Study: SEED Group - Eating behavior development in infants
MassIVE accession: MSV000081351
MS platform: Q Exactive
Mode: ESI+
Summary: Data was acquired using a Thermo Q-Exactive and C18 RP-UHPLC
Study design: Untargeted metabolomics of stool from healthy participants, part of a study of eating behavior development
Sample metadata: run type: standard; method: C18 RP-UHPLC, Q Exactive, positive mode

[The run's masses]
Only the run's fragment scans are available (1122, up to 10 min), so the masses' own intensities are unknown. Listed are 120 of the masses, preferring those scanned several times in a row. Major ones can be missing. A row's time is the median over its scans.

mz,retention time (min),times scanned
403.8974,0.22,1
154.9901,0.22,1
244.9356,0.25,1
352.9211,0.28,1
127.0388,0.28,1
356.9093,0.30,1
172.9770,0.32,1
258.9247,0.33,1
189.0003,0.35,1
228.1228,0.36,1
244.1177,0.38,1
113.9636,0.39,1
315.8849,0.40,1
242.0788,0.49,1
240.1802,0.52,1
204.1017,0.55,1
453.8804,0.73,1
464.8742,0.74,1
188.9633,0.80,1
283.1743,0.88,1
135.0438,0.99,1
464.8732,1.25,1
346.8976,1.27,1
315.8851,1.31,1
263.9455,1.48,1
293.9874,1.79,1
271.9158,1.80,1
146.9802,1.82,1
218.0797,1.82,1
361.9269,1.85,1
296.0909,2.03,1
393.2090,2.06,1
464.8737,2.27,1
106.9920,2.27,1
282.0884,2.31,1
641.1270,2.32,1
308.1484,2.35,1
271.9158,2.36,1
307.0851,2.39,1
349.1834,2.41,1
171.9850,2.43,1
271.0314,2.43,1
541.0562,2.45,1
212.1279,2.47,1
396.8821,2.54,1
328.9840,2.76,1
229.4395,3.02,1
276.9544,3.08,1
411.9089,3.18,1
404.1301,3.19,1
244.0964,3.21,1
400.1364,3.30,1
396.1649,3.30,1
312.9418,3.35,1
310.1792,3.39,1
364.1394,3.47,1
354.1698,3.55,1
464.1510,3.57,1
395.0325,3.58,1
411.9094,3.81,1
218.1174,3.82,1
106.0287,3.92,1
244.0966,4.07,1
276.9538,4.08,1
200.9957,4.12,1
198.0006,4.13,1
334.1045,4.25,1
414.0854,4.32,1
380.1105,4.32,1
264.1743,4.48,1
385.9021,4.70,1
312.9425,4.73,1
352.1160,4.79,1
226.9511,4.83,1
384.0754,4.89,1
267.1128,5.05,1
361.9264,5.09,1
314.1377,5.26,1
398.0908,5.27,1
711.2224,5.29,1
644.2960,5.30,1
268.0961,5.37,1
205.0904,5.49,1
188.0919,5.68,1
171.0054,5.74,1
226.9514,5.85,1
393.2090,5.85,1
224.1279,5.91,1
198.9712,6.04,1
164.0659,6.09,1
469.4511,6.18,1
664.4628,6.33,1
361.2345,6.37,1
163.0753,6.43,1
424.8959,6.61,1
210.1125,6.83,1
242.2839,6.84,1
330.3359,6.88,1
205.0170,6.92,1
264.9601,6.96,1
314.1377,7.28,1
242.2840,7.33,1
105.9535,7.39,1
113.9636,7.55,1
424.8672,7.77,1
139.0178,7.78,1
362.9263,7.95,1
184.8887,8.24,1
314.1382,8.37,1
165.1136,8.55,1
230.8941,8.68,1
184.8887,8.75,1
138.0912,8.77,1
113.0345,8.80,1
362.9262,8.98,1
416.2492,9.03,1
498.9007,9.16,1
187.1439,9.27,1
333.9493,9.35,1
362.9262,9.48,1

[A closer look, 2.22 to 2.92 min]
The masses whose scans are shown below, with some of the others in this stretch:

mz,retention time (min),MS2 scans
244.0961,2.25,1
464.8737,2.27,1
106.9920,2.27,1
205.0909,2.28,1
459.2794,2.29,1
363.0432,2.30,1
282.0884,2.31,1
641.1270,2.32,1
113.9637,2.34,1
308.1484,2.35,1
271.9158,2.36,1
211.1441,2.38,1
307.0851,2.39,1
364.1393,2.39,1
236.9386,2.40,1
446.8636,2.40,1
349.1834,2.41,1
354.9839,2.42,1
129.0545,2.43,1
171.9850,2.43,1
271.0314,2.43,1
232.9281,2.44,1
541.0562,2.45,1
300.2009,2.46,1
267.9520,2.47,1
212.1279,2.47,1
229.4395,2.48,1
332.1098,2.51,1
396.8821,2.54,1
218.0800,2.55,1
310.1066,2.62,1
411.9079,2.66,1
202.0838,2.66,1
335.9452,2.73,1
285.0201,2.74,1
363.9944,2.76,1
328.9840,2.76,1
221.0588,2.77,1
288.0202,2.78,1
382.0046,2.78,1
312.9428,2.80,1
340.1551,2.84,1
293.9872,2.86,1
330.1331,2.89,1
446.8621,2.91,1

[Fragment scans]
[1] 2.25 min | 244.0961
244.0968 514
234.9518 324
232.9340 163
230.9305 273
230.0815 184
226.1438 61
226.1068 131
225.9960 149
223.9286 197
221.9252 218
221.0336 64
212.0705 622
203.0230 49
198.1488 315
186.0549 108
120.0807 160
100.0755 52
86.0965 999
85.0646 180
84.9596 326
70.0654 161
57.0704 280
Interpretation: Tentative composition C14H14NO3+. A better scan would help confirm this.

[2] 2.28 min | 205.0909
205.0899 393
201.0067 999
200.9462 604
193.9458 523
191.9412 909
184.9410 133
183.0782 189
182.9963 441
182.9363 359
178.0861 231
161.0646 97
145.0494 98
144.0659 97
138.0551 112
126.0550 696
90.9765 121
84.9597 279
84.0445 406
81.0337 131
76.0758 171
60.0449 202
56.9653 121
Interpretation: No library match. Formula: undetermined.

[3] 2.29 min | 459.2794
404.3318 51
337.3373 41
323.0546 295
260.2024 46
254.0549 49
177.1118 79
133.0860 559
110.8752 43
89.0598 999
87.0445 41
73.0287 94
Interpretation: Likely decaethylene glycol, OCCOCCOCCOCCOCCOCCOCCOCCOCCOCCO (C20H42O11, [M+H]+). Class: Organooxygen compounds.
Assigned peaks: 73.0287: C3H5O2+ | 87.0445: C4H7O2+ | 89.0598: C4H9O2+ (piece *CCOCCO) | 133.0860: C6H13O3+ (piece *CCOCCOCCO) | 177.1118: C8H17O4+ (piece *CCOCCOCCOCCO)
Ranked candidates for C20H42O11 [M+H]+: decaethylene glycol, OCCOCCOCCOCCOCCOCCOCCOCCOCCOCCO 0.89 | not listed 0.11

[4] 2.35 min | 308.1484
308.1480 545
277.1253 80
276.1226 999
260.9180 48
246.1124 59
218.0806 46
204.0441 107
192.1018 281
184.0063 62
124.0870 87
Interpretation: C16H22NO5+; most likely C16H21NO5 as [M+H]+. No structure assigned.
Assigned peaks: 192.1018: C11H14NO2+ (loss of C5H8O3) | 218.0806: C12H12NO3+ (loss of C4H10O2) | 246.1124: C14H16NO3+ (loss of C2H6O2) | 276.1226: C15H18NO4+ (loss of CH4O) | 308.1480: precursor

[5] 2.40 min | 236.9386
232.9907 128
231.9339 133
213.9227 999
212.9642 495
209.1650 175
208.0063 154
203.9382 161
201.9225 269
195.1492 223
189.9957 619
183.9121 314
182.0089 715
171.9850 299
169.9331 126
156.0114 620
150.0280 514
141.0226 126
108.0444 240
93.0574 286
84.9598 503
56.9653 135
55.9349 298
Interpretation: Reads as inorganic or metal-containing ion. A better scan would help confirm this.

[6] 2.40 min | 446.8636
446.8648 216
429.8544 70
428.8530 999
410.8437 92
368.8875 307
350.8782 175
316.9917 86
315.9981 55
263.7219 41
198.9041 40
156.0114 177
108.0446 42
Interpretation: Reads as inorganic or metal-containing ion.

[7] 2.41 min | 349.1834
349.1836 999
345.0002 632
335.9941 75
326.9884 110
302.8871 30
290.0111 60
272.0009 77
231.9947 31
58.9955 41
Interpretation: The ion is C14H30NaO8+. Another ion of the same compound would help confirm this.

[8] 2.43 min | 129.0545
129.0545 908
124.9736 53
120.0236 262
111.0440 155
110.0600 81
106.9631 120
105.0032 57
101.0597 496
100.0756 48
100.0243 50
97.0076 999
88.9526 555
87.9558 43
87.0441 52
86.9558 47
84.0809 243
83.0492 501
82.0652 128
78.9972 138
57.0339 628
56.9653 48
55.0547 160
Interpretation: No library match. Formula: undetermined. Neutral losses: H2O to 111.0440, CO to 101.0597, CH2O2 to 83.0492, C2H2O3 to 55.0547. Fragments with one fitting formula: 111.0440 C6H7O2+, 101.0597 C5H9O2+, 87.0441 C4H7O2+, 83.0492 C5H7O+, 57.0339 C3H5O+, 55.0547 C4H7+.

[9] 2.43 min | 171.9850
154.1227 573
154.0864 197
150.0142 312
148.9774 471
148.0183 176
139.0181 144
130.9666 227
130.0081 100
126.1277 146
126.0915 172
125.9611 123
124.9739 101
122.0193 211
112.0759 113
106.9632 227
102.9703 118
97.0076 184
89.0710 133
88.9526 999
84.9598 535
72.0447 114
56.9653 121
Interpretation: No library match. Formula: undetermined.

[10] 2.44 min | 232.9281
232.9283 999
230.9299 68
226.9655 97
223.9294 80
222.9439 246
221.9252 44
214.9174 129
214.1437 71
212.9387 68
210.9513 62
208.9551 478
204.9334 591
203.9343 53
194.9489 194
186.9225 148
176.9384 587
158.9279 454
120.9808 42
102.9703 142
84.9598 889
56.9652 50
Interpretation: Reads as inorganic or metal-containing ion.

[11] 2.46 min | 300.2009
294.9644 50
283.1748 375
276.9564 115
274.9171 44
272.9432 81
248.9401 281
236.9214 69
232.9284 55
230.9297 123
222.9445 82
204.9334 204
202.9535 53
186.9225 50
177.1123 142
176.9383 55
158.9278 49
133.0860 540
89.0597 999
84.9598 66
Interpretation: Likely Hexaethylene glycol, OCCOCCOCCOCCOCCOCCO (C12H26O7, [M+NH4]+).
Assigned peaks: 89.0597: C4H9O2+ (piece *CCOCCO) | 133.0860: C6H13O3+ (piece *CCOCCOCCO) | 283.1748: C12H27O7+ (loss of NH3)
Ranked candidates for C12H26O7 [M+NH4]+: Hexaethylene glycol, OCCOCCOCCOCCOCCOCCO 0.83 | not listed 0.17

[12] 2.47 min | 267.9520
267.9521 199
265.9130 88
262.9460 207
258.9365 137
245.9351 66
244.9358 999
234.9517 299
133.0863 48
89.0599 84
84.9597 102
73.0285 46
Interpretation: Reads as inorganic or metal-containing ion.

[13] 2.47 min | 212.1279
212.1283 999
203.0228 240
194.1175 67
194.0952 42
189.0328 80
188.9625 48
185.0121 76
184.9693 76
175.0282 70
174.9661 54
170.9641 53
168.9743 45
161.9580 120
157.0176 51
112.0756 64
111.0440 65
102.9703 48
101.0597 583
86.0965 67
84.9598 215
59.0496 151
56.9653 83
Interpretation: Tentative composition C11H18NO3+.
Assigned peaks: 59.0496: C3H7O+ (loss of C8H11NO2) | 86.0965: C5H12N+ (loss of C6H6O3) | 101.0597: C5H9O2+ (loss of C6H9NO) | 111.0440: C6H7O2+ (loss of C5H11NO) | 112.0756: C6H10NO+ (loss of C5H8O2) | 194.1175: C11H16NO2+ (loss of H2O) | 212.1283: precursor

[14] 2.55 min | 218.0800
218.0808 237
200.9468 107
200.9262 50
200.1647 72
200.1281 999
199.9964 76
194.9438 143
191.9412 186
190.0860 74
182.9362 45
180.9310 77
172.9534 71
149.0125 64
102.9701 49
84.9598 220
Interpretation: Tentative composition C12H12NO3+. A better scan would help confirm this.

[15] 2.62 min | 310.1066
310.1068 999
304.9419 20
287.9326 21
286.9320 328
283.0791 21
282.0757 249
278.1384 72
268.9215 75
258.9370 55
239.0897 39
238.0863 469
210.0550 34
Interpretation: Tentative composition C18H16NO4+.
Assigned peaks: 210.0550: C13H8NO2+ (loss of C5H8O2) | 238.0863: C15H12NO2+ (loss of C3H4O2) | 282.0757: C16H12NO4+ (loss of C2H4) | 310.1068: precursor

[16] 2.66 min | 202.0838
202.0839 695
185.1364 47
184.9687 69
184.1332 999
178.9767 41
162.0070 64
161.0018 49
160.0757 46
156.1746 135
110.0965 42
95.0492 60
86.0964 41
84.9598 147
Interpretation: The ion is C10H13NNaO2+. Another ion of the same compound would help confirm this. Some main peaks are unassigned, so the spectrum may be mixed.

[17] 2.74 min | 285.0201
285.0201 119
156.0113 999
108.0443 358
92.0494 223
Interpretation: Level 2: Sulfachloropyridazine | C10H9ClN4O2S | [M+H]+ | Nc1ccc(S(=O)(=O)Nc2ccc(Cl)nn2)cc1 Ambiguous: Sulfaclozine (Nc1ccc(S(=O)(=O)Nc2cncc(Cl)n2)cc1) fits too. (Benzenoids > Benzene and substituted derivatives).
Assigned peaks: 92.0494: C6H6N+ (loss of C4H4ClN3O2S) | 108.0443: C6H6NO+ (loss of C4H4ClN3OS) | 156.0113: C6H6NO2S+ (loss of C4H4ClN3) | 285.0201: precursor

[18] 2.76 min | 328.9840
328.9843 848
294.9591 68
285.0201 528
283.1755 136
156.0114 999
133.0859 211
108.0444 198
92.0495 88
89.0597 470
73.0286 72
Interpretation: Elutes with scan 17, and the two masses fit one molecule, C10H9ClN4O2S, as [M+H]+ there and [M+2Na-H]+ here. From this scan alone: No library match. Formula: undetermined. Fragments with one fitting formula: 108.0444 C6H6NO+, 92.0495 C6H6N+, 89.0597 C4H9O2+, 73.0286 C3H5O2+.

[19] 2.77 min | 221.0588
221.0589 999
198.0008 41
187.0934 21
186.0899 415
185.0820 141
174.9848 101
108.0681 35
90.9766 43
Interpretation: C10H10ClN4+; most likely C10H9ClN4 as [M+H]+. No structure assigned. A better scan would help confirm this.
Assigned peaks: 185.0820: C10H9N4+ (loss of HCl) | 186.0899: C10H10N4+• | 221.0589: precursor
Ranked candidates for C10H9ClN4 [M+H]+: 4-N-(6-chloropyridazin-3-yl)benzene-1,4-diamine, Nc1ccc(Nc2ccc(Cl)nn2)cc1 0.26 | 4-N-(5-chloropyrimidin-2-yl)benzene-1,4-diamine, Nc1ccc(Nc2ncc(Cl)cn2)cc1 0.04 | Nc1ccc(Nc2nccc(Cl)n2)cc1 (in silico) 0.03 | not listed 0.67

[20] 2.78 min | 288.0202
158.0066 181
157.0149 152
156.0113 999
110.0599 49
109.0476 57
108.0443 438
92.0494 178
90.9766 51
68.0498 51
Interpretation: Tentatively Cc1onc(NS(=O)(=O)c2ccc(N)cc2)c1Cl (C10H10ClN3O3S, [M+H]+).
Assigned peaks: 68.0498: C4H6N+ | 92.0494: C6H6N+ (loss of C4H5ClN2O3S) | 108.0443: C6H6NO+ (loss of C4H5ClN2O2S) | 110.0599: C6H8NO+ (loss of C4H3ClN2O2S) | 156.0113: C6H6NO2S+ (loss of C4H5ClN2O)
Ranked candidates for C10H10ClN3O3S [M+H]+: Cc1onc(NS(=O)(=O)c2ccc(N)cc2)c1Cl 0.67 | not listed 0.33

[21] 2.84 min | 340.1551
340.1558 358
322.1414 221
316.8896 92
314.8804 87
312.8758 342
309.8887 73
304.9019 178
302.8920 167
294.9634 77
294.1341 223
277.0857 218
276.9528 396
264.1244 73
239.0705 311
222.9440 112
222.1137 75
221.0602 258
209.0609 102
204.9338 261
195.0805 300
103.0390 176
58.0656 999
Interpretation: The ion is C20H22NO4+. A better scan would help confirm this.
Assigned peaks: 58.0656: C3H8N+ | 103.0390: C4H7O3+ | 195.0805: C14H11O+ (loss of C6H11NO3) | 221.0602: C15H9O2+ (loss of C5H13NO2) | 239.0705: C15H11O3+ (loss of C5H11NO) | 264.1244: C14H18NO4+ (loss of C6H4) | 277.0857: C18H13O3+ | 340.1558: precursor

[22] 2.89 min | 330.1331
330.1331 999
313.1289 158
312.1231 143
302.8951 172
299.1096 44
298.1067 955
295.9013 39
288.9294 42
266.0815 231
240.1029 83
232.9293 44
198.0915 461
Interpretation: C18H20NO5+; most likely C18H19NO5 as [M+H]+. No structure assigned.
Assigned peaks: 198.0915: C13H12NO+ (loss of C5H8O4) | 240.1029: C15H14NO2+ (loss of C3H6O3) | 266.0815: C16H12NO3+ | 298.1067: C17H16NO4+ (loss of CH4O) | 312.1231: C18H18NO4+ (loss of H2O) | 330.1331: precursor

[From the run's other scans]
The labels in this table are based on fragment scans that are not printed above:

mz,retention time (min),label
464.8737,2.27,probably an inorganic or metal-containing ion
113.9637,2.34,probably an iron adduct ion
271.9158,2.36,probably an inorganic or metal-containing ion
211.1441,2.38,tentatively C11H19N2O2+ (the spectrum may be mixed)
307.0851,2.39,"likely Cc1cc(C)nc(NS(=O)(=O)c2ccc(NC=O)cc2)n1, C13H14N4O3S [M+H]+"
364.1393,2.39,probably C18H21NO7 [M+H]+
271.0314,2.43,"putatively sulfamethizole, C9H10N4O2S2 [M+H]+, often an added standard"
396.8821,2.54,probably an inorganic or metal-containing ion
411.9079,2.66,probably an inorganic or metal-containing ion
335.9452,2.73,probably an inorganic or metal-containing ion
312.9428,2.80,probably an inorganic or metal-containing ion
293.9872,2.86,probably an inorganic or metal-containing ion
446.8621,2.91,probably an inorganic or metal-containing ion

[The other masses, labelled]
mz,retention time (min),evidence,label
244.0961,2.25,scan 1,tentatively C14H14NO3+
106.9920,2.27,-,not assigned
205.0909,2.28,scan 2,not assigned
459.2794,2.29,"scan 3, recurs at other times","likely decaethylene glycol, C20H42O11 [M+H]+, usually a lab contaminant (perhaps background, or a peak's tail)"
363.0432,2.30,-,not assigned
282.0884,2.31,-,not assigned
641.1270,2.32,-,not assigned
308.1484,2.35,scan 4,probably C16H21NO5 [M+H]+
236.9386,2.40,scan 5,probably an inorganic or metal-containing ion
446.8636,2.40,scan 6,probably an inorganic or metal-containing ion
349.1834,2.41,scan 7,probably C14H30NaO8+
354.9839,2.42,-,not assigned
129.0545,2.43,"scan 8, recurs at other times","not assigned (perhaps background, or a peak's tail)"
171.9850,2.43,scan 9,not assigned
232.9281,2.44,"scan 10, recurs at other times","probably an inorganic or metal-containing ion (perhaps background, or a peak's tail)"
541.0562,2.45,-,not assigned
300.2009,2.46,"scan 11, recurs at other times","likely Hexaethylene glycol, C12H26O7 [M+NH4]+, usually a lab contaminant (perhaps background, or a peak's tail)"
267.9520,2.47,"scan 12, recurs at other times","probably an inorganic or metal-containing ion (perhaps background, or a peak's tail)"
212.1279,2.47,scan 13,tentatively C11H18NO3+
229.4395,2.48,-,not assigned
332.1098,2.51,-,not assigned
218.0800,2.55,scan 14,tentatively C12H12NO3+
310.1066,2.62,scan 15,tentatively C18H16NO4+
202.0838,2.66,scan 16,probably C10H13NNaO2+ (the spectrum may be mixed)
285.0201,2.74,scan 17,"putatively Sulfachloropyridazine or an isomer, C10H9ClN4O2S [M+H]+, often an added standard"
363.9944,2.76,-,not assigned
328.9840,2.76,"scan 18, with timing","probably [M+2Na-H]+ of the molecule that gives 285.0201 (putatively Sulfachloropyridazine or an isomer), often an added standard"
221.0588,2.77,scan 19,probably C10H9ClN4 [M+H]+
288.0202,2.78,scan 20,"tentatively Cc1onc(NS(=O)(=O)c2ccc(N)cc2)c1Cl, C10H10ClN3O3S [M+H]+, often an added standard"
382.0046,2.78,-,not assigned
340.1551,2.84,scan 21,probably C20H22NO4+
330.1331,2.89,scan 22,probably C18H19NO5 [M+H]+

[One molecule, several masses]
- At 2.74 min, 2 masses probably come from one molecule, putatively Sulfachloropyridazine or an isomer (C10H9ClN4O2S), often an added standard: 285.0201 [M+H]+ and 328.9840 [M+2Na-H]+.